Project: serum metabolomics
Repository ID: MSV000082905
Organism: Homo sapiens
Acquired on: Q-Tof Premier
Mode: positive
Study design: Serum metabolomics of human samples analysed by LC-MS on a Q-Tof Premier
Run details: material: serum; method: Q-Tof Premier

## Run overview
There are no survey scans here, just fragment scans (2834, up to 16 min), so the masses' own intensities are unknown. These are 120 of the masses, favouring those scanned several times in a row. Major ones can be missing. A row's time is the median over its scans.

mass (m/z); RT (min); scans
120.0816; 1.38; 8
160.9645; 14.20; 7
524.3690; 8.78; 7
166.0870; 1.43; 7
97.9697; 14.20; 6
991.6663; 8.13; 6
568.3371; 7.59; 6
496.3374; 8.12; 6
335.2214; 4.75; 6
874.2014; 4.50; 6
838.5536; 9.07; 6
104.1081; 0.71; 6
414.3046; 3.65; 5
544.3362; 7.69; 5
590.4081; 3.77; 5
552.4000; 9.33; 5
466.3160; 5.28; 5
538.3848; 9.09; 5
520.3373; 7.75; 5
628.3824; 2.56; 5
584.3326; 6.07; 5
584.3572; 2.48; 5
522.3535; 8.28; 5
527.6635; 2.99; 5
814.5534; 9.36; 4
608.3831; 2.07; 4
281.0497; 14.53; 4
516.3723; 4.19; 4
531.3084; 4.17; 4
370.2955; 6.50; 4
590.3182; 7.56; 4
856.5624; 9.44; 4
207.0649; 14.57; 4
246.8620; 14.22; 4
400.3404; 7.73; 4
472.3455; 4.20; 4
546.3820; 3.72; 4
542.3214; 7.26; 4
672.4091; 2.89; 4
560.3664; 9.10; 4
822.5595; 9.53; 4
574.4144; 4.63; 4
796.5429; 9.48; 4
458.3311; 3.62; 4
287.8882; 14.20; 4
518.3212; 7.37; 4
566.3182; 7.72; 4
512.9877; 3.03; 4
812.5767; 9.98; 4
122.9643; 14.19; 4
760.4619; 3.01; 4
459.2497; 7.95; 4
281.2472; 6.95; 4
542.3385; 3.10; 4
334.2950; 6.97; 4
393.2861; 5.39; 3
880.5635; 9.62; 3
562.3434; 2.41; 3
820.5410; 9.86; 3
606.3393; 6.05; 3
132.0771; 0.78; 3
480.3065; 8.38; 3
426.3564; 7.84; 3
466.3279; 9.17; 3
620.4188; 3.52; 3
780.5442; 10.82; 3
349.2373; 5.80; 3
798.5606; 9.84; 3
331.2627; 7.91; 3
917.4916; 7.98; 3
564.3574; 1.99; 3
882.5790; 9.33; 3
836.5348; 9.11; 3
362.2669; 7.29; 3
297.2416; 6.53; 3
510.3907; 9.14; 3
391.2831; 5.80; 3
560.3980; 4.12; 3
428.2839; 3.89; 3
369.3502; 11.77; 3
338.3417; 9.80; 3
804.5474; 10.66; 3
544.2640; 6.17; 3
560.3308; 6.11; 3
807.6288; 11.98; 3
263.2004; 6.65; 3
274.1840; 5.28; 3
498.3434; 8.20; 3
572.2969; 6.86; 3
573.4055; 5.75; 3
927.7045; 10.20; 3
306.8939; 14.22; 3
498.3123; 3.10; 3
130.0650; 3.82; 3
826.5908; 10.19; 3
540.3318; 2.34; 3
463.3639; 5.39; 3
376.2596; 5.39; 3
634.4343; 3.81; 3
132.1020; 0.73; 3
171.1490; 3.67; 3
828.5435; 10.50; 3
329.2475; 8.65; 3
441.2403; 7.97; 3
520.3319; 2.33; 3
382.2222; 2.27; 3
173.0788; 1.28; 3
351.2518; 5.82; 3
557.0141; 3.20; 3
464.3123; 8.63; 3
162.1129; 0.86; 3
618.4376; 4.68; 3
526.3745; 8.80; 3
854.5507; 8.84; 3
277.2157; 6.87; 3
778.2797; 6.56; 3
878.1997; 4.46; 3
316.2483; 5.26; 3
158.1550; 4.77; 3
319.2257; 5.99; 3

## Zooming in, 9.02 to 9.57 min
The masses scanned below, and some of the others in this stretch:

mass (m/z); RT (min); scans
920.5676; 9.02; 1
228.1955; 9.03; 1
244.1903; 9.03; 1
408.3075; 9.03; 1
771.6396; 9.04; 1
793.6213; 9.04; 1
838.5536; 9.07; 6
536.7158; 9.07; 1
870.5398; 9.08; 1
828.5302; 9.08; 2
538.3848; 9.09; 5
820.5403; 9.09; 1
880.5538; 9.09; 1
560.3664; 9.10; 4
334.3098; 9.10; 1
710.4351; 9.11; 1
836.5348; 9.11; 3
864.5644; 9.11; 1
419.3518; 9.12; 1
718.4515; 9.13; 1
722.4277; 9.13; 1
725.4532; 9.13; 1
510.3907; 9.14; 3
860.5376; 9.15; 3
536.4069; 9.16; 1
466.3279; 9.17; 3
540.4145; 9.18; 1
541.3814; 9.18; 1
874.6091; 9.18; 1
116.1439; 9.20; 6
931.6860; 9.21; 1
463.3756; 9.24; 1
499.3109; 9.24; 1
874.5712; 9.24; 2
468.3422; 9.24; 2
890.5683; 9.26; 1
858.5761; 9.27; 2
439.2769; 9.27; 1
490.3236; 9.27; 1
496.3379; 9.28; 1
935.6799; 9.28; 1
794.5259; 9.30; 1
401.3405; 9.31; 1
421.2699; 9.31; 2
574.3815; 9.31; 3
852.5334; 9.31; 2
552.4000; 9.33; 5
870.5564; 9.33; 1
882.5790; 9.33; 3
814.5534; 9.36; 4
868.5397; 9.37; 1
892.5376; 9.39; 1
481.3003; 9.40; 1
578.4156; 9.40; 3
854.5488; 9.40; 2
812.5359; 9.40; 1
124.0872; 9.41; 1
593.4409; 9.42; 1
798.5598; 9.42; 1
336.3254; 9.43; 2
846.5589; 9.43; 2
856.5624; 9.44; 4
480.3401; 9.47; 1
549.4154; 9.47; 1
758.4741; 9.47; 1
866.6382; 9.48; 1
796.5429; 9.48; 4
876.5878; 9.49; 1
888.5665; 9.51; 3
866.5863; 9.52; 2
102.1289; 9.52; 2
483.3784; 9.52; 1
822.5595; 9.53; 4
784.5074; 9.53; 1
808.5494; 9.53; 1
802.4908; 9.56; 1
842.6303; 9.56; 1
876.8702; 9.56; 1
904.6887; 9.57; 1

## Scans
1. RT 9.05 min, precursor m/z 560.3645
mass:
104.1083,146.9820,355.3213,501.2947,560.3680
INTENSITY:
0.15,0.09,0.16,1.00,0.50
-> Likely formula C27H56NO7P ([M+Na]+, ion C27H56NNaO7P+).
Fragment ions:
560.3680 C27H56NNaO7P+ precursor
501.2947 C24H47NaO7P+ (loss of C3H9N)
355.3213 C22H43O3+
146.9820 C2H5NaO4P+
104.1083 C5H14NO+

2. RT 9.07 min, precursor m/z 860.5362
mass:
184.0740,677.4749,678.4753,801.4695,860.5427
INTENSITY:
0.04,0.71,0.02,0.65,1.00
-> Likely the lipid PC 38:6;O2 (C46H80NO10P, [M+Na]+).
Fragment ions:
860.5427 C46H80NNaO10P+ precursor
801.4695 C43H71NaO10P+ (loss of C3H9N)

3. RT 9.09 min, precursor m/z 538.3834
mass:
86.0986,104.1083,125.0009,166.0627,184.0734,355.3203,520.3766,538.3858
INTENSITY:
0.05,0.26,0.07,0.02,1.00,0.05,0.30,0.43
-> Appears at about the same time as scan 1, and the two masses fit one molecule, C27H56NO7P, as [M+Na]+ there and [M+H]+ here. Level 3: LPC 19:0 | C27H56NO7P | [M+H]+.
Fragment ions:
538.3858 C27H57NO7P+ precursor
520.3766 C27H55NO6P+ (loss of H2O)
355.3203 C22H43O3+ (loss of C5H14NO4P)
184.0734 C5H15NO4P+
125.0009 C2H6O4P+
104.1083 C5H14NO+

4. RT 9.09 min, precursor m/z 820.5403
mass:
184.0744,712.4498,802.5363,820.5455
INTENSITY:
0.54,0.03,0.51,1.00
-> A weak lead: PC 38:7;O, C46H78NO9P, [M+H]+. A better scan would help confirm this.
Fragment ions:
820.5455 C46H79NO9P+ precursor
802.5363 C46H77NO8P+ (loss of H2O)
184.0744 C5H15NO4P+

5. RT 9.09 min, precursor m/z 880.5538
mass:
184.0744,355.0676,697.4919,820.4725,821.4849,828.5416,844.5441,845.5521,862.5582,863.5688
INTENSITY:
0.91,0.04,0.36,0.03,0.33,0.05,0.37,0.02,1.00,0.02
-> Precursor loses 2 H2O to 844.5441, C3H9N to 821.4849. No formula scored well. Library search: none.

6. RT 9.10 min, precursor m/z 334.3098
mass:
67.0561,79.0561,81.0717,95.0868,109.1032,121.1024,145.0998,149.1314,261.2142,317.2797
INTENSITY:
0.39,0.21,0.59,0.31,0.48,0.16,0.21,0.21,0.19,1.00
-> Small ions: 121.1024 C9H13+, 95.0868 C7H11+. No formula scored well. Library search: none.

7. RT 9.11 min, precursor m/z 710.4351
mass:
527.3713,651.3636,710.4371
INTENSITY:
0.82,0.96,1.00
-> A weak lead: PC 28:3;O, C36H66NO9P, [M+Na]+.
Fragment ions:
710.4371 C36H66NNaO9P+ precursor
651.3636 C33H57NaO9P+ (loss of C3H9N)

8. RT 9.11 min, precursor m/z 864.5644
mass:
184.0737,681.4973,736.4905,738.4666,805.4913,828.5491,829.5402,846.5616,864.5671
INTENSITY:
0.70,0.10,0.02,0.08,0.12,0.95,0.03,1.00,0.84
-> Precursor loses H2O to 846.5616, 2 H2O to 828.5491. No formula scored well. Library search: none.

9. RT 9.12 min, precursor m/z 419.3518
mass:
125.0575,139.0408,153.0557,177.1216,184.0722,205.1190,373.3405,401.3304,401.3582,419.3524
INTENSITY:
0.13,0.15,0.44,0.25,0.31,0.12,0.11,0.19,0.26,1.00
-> No formula scored well. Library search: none.

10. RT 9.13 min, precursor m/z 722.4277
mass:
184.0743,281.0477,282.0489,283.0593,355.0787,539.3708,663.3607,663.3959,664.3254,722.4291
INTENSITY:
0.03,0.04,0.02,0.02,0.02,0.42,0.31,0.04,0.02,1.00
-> Precursor loses C3H9N to 663.3607. Candidate ion formulas, none certain: C35H64NO14+, score 0.08. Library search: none.

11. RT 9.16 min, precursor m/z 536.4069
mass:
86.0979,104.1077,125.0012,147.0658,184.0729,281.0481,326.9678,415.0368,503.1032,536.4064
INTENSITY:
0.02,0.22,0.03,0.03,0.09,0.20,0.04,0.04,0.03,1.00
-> Likely formula C28H58NO6P ([M+H]+, ion C28H59NO6P+). Likely class: Glycerophospholipids.
Fragment ions:
536.4064 C28H59NO6P+ precursor
184.0729 C5H15NO4P+
125.0012 C2H6O4P+
104.1077 C5H14NO+
86.0979 C5H12N+

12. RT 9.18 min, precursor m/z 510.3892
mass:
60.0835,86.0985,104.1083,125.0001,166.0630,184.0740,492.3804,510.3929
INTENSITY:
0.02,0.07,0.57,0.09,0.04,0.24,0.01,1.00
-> C26H56NO6P, seen as [M+H]+: LPC O-18:0. Compound class: ether lysophosphatidylcholine.
Fragment ions:
510.3929 C26H57NO6P+ precursor
184.0740 C5H15NO4P+
166.0630 C5H13NO3P+
125.0001 C2H6O4P+
104.1083 C5H14NO+

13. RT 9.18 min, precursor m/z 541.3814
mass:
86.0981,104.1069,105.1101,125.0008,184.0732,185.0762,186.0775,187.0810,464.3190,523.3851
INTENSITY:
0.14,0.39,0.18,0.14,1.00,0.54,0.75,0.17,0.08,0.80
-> Small ions: 104.1069 C5H14NO+, 86.0981 C5H12N+. No formula scored well. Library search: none.

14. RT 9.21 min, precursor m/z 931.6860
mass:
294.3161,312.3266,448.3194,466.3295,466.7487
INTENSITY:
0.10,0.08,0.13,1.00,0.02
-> A weak lead: PC 46:8, C54H92NO8P, [M+NH4]+.
Fragment ions:
312.3266 C20H42NO+
294.3161 C20H40N+

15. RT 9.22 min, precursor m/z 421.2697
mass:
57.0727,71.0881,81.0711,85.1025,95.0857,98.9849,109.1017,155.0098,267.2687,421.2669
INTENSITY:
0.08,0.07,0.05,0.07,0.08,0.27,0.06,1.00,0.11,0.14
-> Best ion formula, uncertain: C21H42O6P+.
Possible structures for C21H41O6P [M+H]+ (probability):
0.41 CPA(18:0/0:0), CCCCCCCCCCCCCCCCCC(=O)OCC1COP(=O)(O)O1
0.59 none of these
Fragment ions:
267.2687 C18H35O+ (loss of C3H7O5P)
155.0098 C3H8O5P+
109.1017 C8H13+
98.9849 H4O4P+
95.0857 C7H11+
85.1025 C6H13+
81.0711 C6H9+

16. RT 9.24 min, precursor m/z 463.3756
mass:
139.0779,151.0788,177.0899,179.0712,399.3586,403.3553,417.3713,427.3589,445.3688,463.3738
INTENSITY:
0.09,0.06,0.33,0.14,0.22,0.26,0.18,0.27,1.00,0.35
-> Likely formula C29H50O4 ([M+H]+, ion C29H51O4+).
Possible structures for C29H50O4 [M+H]+ (probability):
0.12 CC1=C(C)C(=O)C2(CCC(C)(O)CCCC(C)CCCC(C)CCCC(C)C)OC2(C)C1=O
0.11 Alpha-Tocospiro A, CC(=O)C1(O)C(C)=C(C)C(=O)C12CCC(C)(CCCC(C)CCCC(C)CCCC(C)C)O2
0.11 CC1=C(CCC(C)(O)CCCC(C)CCCC(C)CCCC(C)C)C(=O)C2(C)OC2(C)C1=O
0.05 CC(=O)C12OC(C)(CCCC(C)CCCC(C)CCCC(C)C)CCC1(O)C(=O)C(C)=C2C
0.03 CC1=C2CCC(C)(CCCC(C)CCCC(C)CCCC(C)C)OC23OC3(C)C(C)(O)C1=O
0.58 none of these
Fragment ions:
445.3688 C29H49O3+ (loss of H2O)
427.3589 C29H47O2+ (loss of 2 H2O)
417.3713 C28H49O2+ (loss of CH2O2)
179.0712 C10H11O3+

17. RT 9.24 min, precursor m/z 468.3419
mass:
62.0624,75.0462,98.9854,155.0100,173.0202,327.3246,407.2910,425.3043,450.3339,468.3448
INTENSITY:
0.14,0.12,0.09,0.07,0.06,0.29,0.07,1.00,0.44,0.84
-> Likely the lipid LPE O-18:0 (C23H50NO6P, [M+H]+).
Fragment ions:
468.3448 C23H51NO6P+ precursor
450.3339 C23H49NO5P+ (loss of H2O)
425.3043 C21H46O6P+ (loss of C2H5N)
407.2910 C21H44O5P+ (loss of C2H7NO)
327.3246 C21H43O2+ (loss of C2H8NO4P)
155.0100 C3H8O5P+
98.9854 H4O4P+

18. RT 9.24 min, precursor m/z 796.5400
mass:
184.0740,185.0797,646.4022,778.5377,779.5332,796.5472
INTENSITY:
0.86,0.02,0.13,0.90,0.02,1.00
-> Likely formula C44H78NO9P ([M+H]+, ion C44H79NO9P+).
Fragment ions:
796.5472 C44H79NO9P+ precursor
778.5377 C44H77NO8P+ (loss of H2O)
184.0740 C5H15NO4P+

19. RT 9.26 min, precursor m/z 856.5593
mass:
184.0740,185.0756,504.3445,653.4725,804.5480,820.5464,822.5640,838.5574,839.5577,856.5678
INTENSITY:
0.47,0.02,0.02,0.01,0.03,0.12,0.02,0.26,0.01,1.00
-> Precursor loses H2O to 838.5574, 2 H2O to 820.5464. No formula scored well. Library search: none.

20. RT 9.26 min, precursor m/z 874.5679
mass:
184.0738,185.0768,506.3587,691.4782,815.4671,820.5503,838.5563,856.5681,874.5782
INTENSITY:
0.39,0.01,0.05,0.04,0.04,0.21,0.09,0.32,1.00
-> Best ion formula, uncertain: C46H85NO12P+.
Possible structures for C46H84NO12P [M+H]+ (probability):
0.22 CCC=CCC(O)C=CC1OC(O)CC(O)C1CC=CCCCC(=O)OC(COC(=O)CCCCCCCCCCCCCCCCC)COP(=O)([O-])OCC[N+](C)(C)C
0.10 CCCCCCCCCCCCCCCCCC(=O)OCC(COP(=O)([O-])OCC[N+](C)(C)C)OC(=O)CCCC=CCC1C2CC(OO2)C1C=CC(CCCCC)OO
0.07 CCCCCCC=CCCCCCCCCCC(=O)OC(COC(=O)CCCCC(=O)CC1C(O)CC(O)C1C=CC(O)CCCCC)COP(=O)([O-])OCC[N+](C)(C)C
0.03 CCCCCCC=CCCCCCCCCCC(=O)OC(COC(=O)CCCC=CCC1C(O)CC(O)OC1C=CC(O)CCCCC)COP(=O)([O-])OCC[N+](C)(C)C
0.58 none of these
Fragment ions:
874.5782 C46H85NO12P+ precursor
856.5681 C46H83NO11P+ (loss of H2O)
838.5563 C46H81NO10P+ (loss of 2 H2O)
820.5503 C46H79NO9P+ (loss of 3 H2O)
506.3587 C26H53NO6P+
184.0738 C5H15NO4P+

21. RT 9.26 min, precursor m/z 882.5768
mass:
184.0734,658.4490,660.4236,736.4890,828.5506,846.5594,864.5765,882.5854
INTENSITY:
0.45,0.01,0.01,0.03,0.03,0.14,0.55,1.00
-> Precursor loses H2O to 864.5765, 2 H2O to 846.5594. No formula scored well. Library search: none.

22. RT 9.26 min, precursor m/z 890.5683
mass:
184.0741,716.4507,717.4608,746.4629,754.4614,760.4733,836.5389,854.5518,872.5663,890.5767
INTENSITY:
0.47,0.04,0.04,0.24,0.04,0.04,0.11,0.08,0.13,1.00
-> Precursor loses H2O to 872.5663, 2 H2O to 854.5518, 3 H2O to 836.5389. No formula scored well. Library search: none.

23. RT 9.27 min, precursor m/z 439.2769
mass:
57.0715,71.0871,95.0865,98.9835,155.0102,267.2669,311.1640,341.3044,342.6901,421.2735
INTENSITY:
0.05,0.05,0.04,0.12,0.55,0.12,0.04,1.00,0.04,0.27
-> A weak lead: LPA 18:0, C21H43O7P, [M+H]+.
Fragment ions:
421.2735 C21H42O6P+ (loss of H2O)
341.3044 C21H41O3+ (loss of H3PO4)
155.0102 C3H8O5P+
98.9835 H4O4P+
71.0871 C5H11+
57.0715 C4H9+

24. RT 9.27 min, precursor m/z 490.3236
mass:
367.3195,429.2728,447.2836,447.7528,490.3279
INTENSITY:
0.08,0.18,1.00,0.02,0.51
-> Appears at about the same time as scan 17, and together they fit one molecule, C23H50NO6P, as [M+H]+ there and [M+Na]+ here. Likely the lipid LPE O-18:0 (C23H50NO6P, [M+Na]+).
Fragment ions:
490.3279 C23H50NNaO6P+ precursor
447.2836 C21H45NaO6P+ (loss of C2H5N)
429.2728 C21H43NaO5P+ (loss of C2H7NO)
367.3195 C21H44NaO3+ (loss of C2H6NO3P)

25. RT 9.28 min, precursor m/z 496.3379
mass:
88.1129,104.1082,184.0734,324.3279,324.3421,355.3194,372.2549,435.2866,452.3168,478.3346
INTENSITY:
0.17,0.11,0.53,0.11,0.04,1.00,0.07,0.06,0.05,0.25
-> Composition C24H51NO7P+; not identified further. Likely class: Glycerophospholipids.
Fragment ions:
478.3346 C24H49NO6P+ (loss of H2O)
452.3168 C22H47NO6P+ (loss of C2H4O)
435.2866 C22H44O6P+ (loss of C2H7NO)
372.2549 C16H39NO6P+ (loss of C8H12O)
355.3194 C22H43O3+ (loss of C2H8NO4P)
324.3279 C21H42NO+ (loss of C3H9O6P)
184.0734 C5H15NO4P+
104.1082 C5H14NO+
88.1129 C5H14N+

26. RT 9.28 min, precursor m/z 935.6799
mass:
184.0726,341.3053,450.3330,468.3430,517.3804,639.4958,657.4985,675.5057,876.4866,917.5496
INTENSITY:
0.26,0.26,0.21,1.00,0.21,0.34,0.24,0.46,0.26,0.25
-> Comes out with scan 17, and the two masses fit one molecule, C23H50NO6P, as [M+H]+ there and [2M+H]+ here. A weak lead: LPE O-18:0, C23H50NO6P, [2M+H]+. Another ion of the same compound would help confirm this.
Fragment ions:
517.3804 C25H59O6P2+
341.3053 C21H41O3+
184.0726 C5H15NO4P+

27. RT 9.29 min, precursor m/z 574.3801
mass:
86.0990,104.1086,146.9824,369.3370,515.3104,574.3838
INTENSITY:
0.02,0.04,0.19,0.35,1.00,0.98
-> Likely formula C28H58NO7P ([M+Na]+, ion C28H58NNaO7P+). Likely class: Glycerophospholipids.
Possible structures for C28H58NO7P [M+Na]+ (probability):
0.25 CC(C)CCCCCCCCCCCCCC(C)CC(=O)OCC(O)COP(=O)([O-])OCC[N+](C)(C)C
0.08 CCCCCCCCCCCCCCCCOC(C)(C)C(COP(=O)([O-])OCC[N+](C)(C)C)OC(C)=O
0.67 none of these
Fragment ions:
574.3838 C28H58NNaO7P+ precursor
515.3104 C25H49NaO7P+ (loss of C3H9N)
369.3370 C23H45O3+
146.9824 C2H5NaO4P+

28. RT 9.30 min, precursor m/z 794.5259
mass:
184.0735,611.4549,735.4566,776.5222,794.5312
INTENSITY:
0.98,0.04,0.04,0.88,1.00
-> Likely the lipid PC 36:6;O (C44H76NO9P, [M+H]+).
Fragment ions:
794.5312 C44H77NO9P+ precursor
776.5222 C44H75NO8P+ (loss of H2O)
184.0735 C5H15NO4P+

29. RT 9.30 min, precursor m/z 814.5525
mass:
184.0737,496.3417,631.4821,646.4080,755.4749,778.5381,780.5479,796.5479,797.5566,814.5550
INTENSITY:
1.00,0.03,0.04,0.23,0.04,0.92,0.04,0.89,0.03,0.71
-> Precursor loses H2O to 796.5479, 2 H2O to 778.5381. No formula scored well. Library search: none.

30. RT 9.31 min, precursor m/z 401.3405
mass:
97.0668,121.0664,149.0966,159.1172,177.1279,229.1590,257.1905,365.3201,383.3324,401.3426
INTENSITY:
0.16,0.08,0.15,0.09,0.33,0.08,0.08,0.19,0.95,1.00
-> Tentatively 7-alpha-hydroxy-4-cholesten-3-one, CC(C)CCCC(C)C1CCC2C3C(O)CC4=CC(=O)CCC4(C)C3CCC12C (C27H44O2, [M+H]+). Likely class: Steroids and steroid derivatives.
Possible structures for C27H44O2 [M+H]+ (probability):
0.51 7-alpha-hydroxy-4-cholesten-3-one, CC(C)CCCC(C)C1CCC2C3C(O)CC4=CC(=O)CCC4(C)C3CCC12C
0.07 CC(C)CCCC(C)C1CC(O)C2C3CC=C4CC(=O)CCC4(C)C3CCC12C
0.05 CC(C)CCCC(C)C1CCC2C3CCC4=CC(=O)CCC4(C)C3C(O)CC12C
0.05 CC(C)CCCC(C)C1CCC2C3CC(O)C4=CC(=O)CCC4(C)C3CCC12C
0.04 alfacalcidol, C=C1C(=CC=C2CCCC3(C)C2CCC3C(C)CCCC(C)C)CC(O)CC1O
0.28 none of these
Fragment ions:
401.3426 C27H45O2+ precursor
383.3324 C27H43O+ (loss of H2O)
365.3201 C27H41+ (loss of 2 H2O)
257.1905 C18H25O+ (loss of C9H20O)
229.1590 C16H21O+ (loss of C11H24O)
177.1279 C12H17O+
159.1172 C12H15+
149.0966 C10H13O+
121.0664 C8H9O+

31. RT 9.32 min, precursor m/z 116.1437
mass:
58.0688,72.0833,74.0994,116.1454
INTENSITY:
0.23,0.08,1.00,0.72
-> Best ion formula, uncertain: C7H18N+. Some main peaks are unassigned, so the spectrum may be mixed.

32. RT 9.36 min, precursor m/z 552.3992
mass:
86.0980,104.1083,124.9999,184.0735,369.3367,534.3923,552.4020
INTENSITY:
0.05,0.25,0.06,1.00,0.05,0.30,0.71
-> Comes out with scan 27, and together they fit one molecule, C28H58NO7P, as [M+Na]+ there and [M+H]+ here. Fragments are those of a lysophosphatidylcholine. Mass fits LPC 20:0, C28H58NO7P, as [M+H]+. Branching and the place of the chain on the backbone are not determined.
Fragment ions:
552.4020 C28H59NO7P+ precursor
534.3923 C28H57NO6P+ (loss of H2O)
369.3367 C23H45O3+ (loss of C5H14NO4P)
184.0735 C5H15NO4P+
124.9999 C2H6O4P+
104.1083 C5H14NO+
86.0980 C5H12N+

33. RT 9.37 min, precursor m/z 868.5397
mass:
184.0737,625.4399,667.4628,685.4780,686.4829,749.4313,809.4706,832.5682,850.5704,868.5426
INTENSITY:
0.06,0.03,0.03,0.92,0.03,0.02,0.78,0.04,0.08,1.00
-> Likely the lipid PC 40:8;O (C48H80NO9P, [M+Na]+).
Fragment ions:
868.5426 C48H80NNaO9P+ precursor
809.4706 C45H71NaO9P+ (loss of C3H9N)

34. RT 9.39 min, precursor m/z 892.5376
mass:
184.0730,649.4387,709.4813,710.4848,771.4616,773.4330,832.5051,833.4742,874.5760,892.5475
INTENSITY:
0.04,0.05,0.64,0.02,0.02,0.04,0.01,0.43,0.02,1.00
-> Best ion formula, uncertain: C50H80NNaO9P+. Another ion of the same compound would help confirm this.
Fragment ions:
892.5475 C50H80NNaO9P+ precursor
833.4742 C47H71NaO9P+ (loss of C3H9N)

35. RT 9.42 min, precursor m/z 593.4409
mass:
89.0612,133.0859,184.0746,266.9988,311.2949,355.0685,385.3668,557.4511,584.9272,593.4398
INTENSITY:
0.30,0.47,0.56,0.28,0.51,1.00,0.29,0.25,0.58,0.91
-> Small ions: 89.0612 C4H9O2+. No formula scored well. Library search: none.

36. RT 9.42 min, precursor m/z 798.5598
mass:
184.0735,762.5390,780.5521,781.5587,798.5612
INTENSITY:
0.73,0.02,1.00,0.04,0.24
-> Likely formula C44H80NO9P ([M+H]+, ion C44H81NO9P+). Likely class: Glycerophospholipids.
Fragment ions:
798.5612 C44H81NO9P+ precursor
780.5521 C44H79NO8P+ (loss of H2O)
184.0735 C5H15NO4P+

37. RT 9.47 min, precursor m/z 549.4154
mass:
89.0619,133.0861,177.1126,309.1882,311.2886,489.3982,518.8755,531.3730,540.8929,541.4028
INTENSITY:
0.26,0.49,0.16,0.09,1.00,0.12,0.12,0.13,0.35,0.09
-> Precursor loses C2H4O2 to 489.3982. No formula scored well. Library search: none.

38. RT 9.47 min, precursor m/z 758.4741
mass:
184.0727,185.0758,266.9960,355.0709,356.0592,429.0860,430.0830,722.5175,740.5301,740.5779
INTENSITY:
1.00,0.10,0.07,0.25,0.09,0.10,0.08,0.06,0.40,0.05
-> Best ion formula, uncertain: C43H69NO8P+.
Fragment ions:
184.0727 C5H15NO4P+

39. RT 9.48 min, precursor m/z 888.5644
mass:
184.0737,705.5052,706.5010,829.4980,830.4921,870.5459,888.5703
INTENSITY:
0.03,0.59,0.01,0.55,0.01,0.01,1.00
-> Best ion formula, uncertain: C48H84NNaO10P+. Likely class: Glycerophospholipids.
Fragment ions:
888.5703 C48H84NNaO10P+ precursor
829.4980 C45H75NaO10P+ (loss of C3H9N)

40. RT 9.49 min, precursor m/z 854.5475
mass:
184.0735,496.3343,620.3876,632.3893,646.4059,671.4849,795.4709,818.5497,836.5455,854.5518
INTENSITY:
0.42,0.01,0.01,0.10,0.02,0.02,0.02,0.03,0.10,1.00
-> Best ion formula, uncertain: C46H81NO11P+.
Fragment ions:
854.5518 C46H81NO11P+ precursor
836.5455 C46H79NO10P+ (loss of H2O)
184.0735 C5H15NO4P+

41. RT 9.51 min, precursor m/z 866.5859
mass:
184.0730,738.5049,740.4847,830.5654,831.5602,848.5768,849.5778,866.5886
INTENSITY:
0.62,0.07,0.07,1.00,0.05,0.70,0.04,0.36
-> Best ion formula, uncertain: C48H85NO10P+. Likely class: Glycerophospholipids.
Fragment ions:
866.5886 C48H85NO10P+ precursor
848.5768 C48H83NO9P+ (loss of H2O)
831.5602 C48H80O9P+ (loss of H2O + NH3)
740.4847 C40H71NO9P+ (loss of C8H14O)
738.5049 C41H73NO8P+ (loss of C7H12O2)
184.0730 C5H15NO4P+

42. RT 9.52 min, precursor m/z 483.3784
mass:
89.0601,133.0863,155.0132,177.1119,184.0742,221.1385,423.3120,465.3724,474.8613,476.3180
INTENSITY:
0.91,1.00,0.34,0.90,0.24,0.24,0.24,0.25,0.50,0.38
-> Precursor loses H2O to 465.3724. Small ions: 89.0601 C4H9O2+. No formula scored well. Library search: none.

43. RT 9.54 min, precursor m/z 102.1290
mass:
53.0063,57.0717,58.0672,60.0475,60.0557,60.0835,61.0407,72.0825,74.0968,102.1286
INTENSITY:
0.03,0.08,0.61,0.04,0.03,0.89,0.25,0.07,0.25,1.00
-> Precursor loses C3H6 to 60.0835. Small ions: 74.0968 C4H12N+, 72.0825 C4H10N+. No formula scored well. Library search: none.

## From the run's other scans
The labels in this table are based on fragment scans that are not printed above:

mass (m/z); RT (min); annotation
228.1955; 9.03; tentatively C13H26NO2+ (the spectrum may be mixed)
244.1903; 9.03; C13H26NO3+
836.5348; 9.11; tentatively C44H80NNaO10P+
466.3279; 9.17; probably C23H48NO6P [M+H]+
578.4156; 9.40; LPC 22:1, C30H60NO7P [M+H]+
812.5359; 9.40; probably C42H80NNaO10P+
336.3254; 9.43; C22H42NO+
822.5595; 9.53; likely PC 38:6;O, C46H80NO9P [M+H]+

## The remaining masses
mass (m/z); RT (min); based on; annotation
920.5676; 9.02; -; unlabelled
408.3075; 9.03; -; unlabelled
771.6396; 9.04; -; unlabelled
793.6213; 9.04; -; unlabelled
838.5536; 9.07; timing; probably [M+H]+ of the molecule that gives 860.5376 (likely PC 38:6;O2)
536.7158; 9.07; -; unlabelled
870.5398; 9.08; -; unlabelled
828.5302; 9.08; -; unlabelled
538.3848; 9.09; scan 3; LPC 19:0, C27H56NO7P [M+H]+
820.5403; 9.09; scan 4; tentatively PC 38:7;O, C46H78NO9P [M+H]+
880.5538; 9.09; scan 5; unlabelled
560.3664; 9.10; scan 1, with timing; probably [M+Na]+ of the molecule that gives 538.3848 (LPC 19:0)
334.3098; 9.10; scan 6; unlabelled
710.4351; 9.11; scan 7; tentatively PC 28:3;O, C36H66NO9P [M+Na]+
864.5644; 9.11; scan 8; unlabelled
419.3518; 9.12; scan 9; unlabelled
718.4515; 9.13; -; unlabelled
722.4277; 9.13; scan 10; unlabelled
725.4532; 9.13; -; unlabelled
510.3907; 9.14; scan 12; putatively LPC O-18:0, C26H56NO6P [M+H]+
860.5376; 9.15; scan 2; likely PC 38:6;O2, C46H80NO10P [M+Na]+
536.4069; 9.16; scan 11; probably C28H58NO6P [M+H]+
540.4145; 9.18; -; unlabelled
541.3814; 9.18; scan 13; unlabelled
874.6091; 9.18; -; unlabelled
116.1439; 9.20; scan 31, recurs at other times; tentatively C7H18N+ (the spectrum may be mixed) (perhaps background, or a peak's tail)
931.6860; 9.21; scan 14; tentatively PC 46:8, C54H92NO8P [M+NH4]+
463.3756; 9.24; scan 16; probably C29H50O4 [M+H]+
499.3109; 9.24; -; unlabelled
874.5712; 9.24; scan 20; tentatively C46H85NO12P+
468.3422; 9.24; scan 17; likely LPE O-18:0, C23H50NO6P [M+H]+
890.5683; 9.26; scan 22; unlabelled
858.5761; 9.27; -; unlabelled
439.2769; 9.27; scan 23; tentatively LPA 18:0, C21H43O7P [M+H]+
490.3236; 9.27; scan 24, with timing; probably [M+Na]+ of the molecule that gives 468.3422 (likely LPE O-18:0)
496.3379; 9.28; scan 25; C24H51NO7P+
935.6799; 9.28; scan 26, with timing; probably [2M+H]+ of the molecule that gives 468.3422 (likely LPE O-18:0)
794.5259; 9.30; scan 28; likely PC 36:6;O, C44H76NO9P [M+H]+
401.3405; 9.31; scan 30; tentatively 7-alpha-hydroxy-4-cholesten-3-one, C27H44O2 [M+H]+
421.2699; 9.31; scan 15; tentatively C21H42O6P+
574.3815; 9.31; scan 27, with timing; probably [M+Na]+ of the molecule that gives 552.4000 (LPC 20:0)
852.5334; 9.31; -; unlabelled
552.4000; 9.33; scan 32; LPC 20:0, C28H58NO7P [M+H]+
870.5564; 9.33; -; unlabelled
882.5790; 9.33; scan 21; unlabelled
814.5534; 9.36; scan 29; unlabelled
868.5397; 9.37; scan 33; likely PC 40:8;O, C48H80NO9P [M+Na]+
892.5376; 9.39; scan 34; tentatively C50H80NNaO9P+
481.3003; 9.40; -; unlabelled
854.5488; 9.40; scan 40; tentatively C46H81NO11P+
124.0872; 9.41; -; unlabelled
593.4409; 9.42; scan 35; unlabelled
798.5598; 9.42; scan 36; probably C44H80NO9P [M+H]+
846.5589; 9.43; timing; probably [M+H]+ of the molecule that gives 868.5397 (likely PC 40:8;O)
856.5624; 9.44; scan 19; unlabelled
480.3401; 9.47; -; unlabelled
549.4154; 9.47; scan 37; unlabelled
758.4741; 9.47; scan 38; tentatively C43H69NO8P+
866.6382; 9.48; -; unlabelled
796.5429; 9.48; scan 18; probably C44H78NO9P [M+H]+
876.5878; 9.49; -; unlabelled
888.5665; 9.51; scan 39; tentatively C48H84NNaO10P+
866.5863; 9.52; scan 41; tentatively C48H85NO10P+
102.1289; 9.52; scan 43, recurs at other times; unlabelled (perhaps background, or a peak's tail)
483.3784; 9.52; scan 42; unlabelled
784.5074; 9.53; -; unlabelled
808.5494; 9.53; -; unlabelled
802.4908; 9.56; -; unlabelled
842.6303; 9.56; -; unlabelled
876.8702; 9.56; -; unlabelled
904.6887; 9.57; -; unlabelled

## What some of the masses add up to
- At 9.09 min, 2 masses probably come from one molecule, LPC 19:0 (C27H56NO7P): 538.3848 [M+H]+ and 560.3664 [M+Na]+.
- At 9.15 min, 2 masses probably come from one molecule, likely PC 38:6;O2 (C46H80NO10P): 860.5376 [M+Na]+ and 838.5536 [M+H]+.
- At 9.24 min, 3 masses probably come from one molecule, likely LPE O-18:0 (C23H50NO6P): 468.3422 [M+H]+, 490.3236 [M+Na]+ and 935.6799 [2M+H]+.
- At 9.33 min, 2 masses probably come from one molecule, LPC 20:0 (C28H58NO7P): 552.4000 [M+H]+ and 574.3815 [M+Na]+.
- At 9.37 min, 2 masses probably come from one molecule, likely PC 40:8;O (C48H80NO9P): 868.5397 [M+Na]+ and 846.5589 [M+H]+.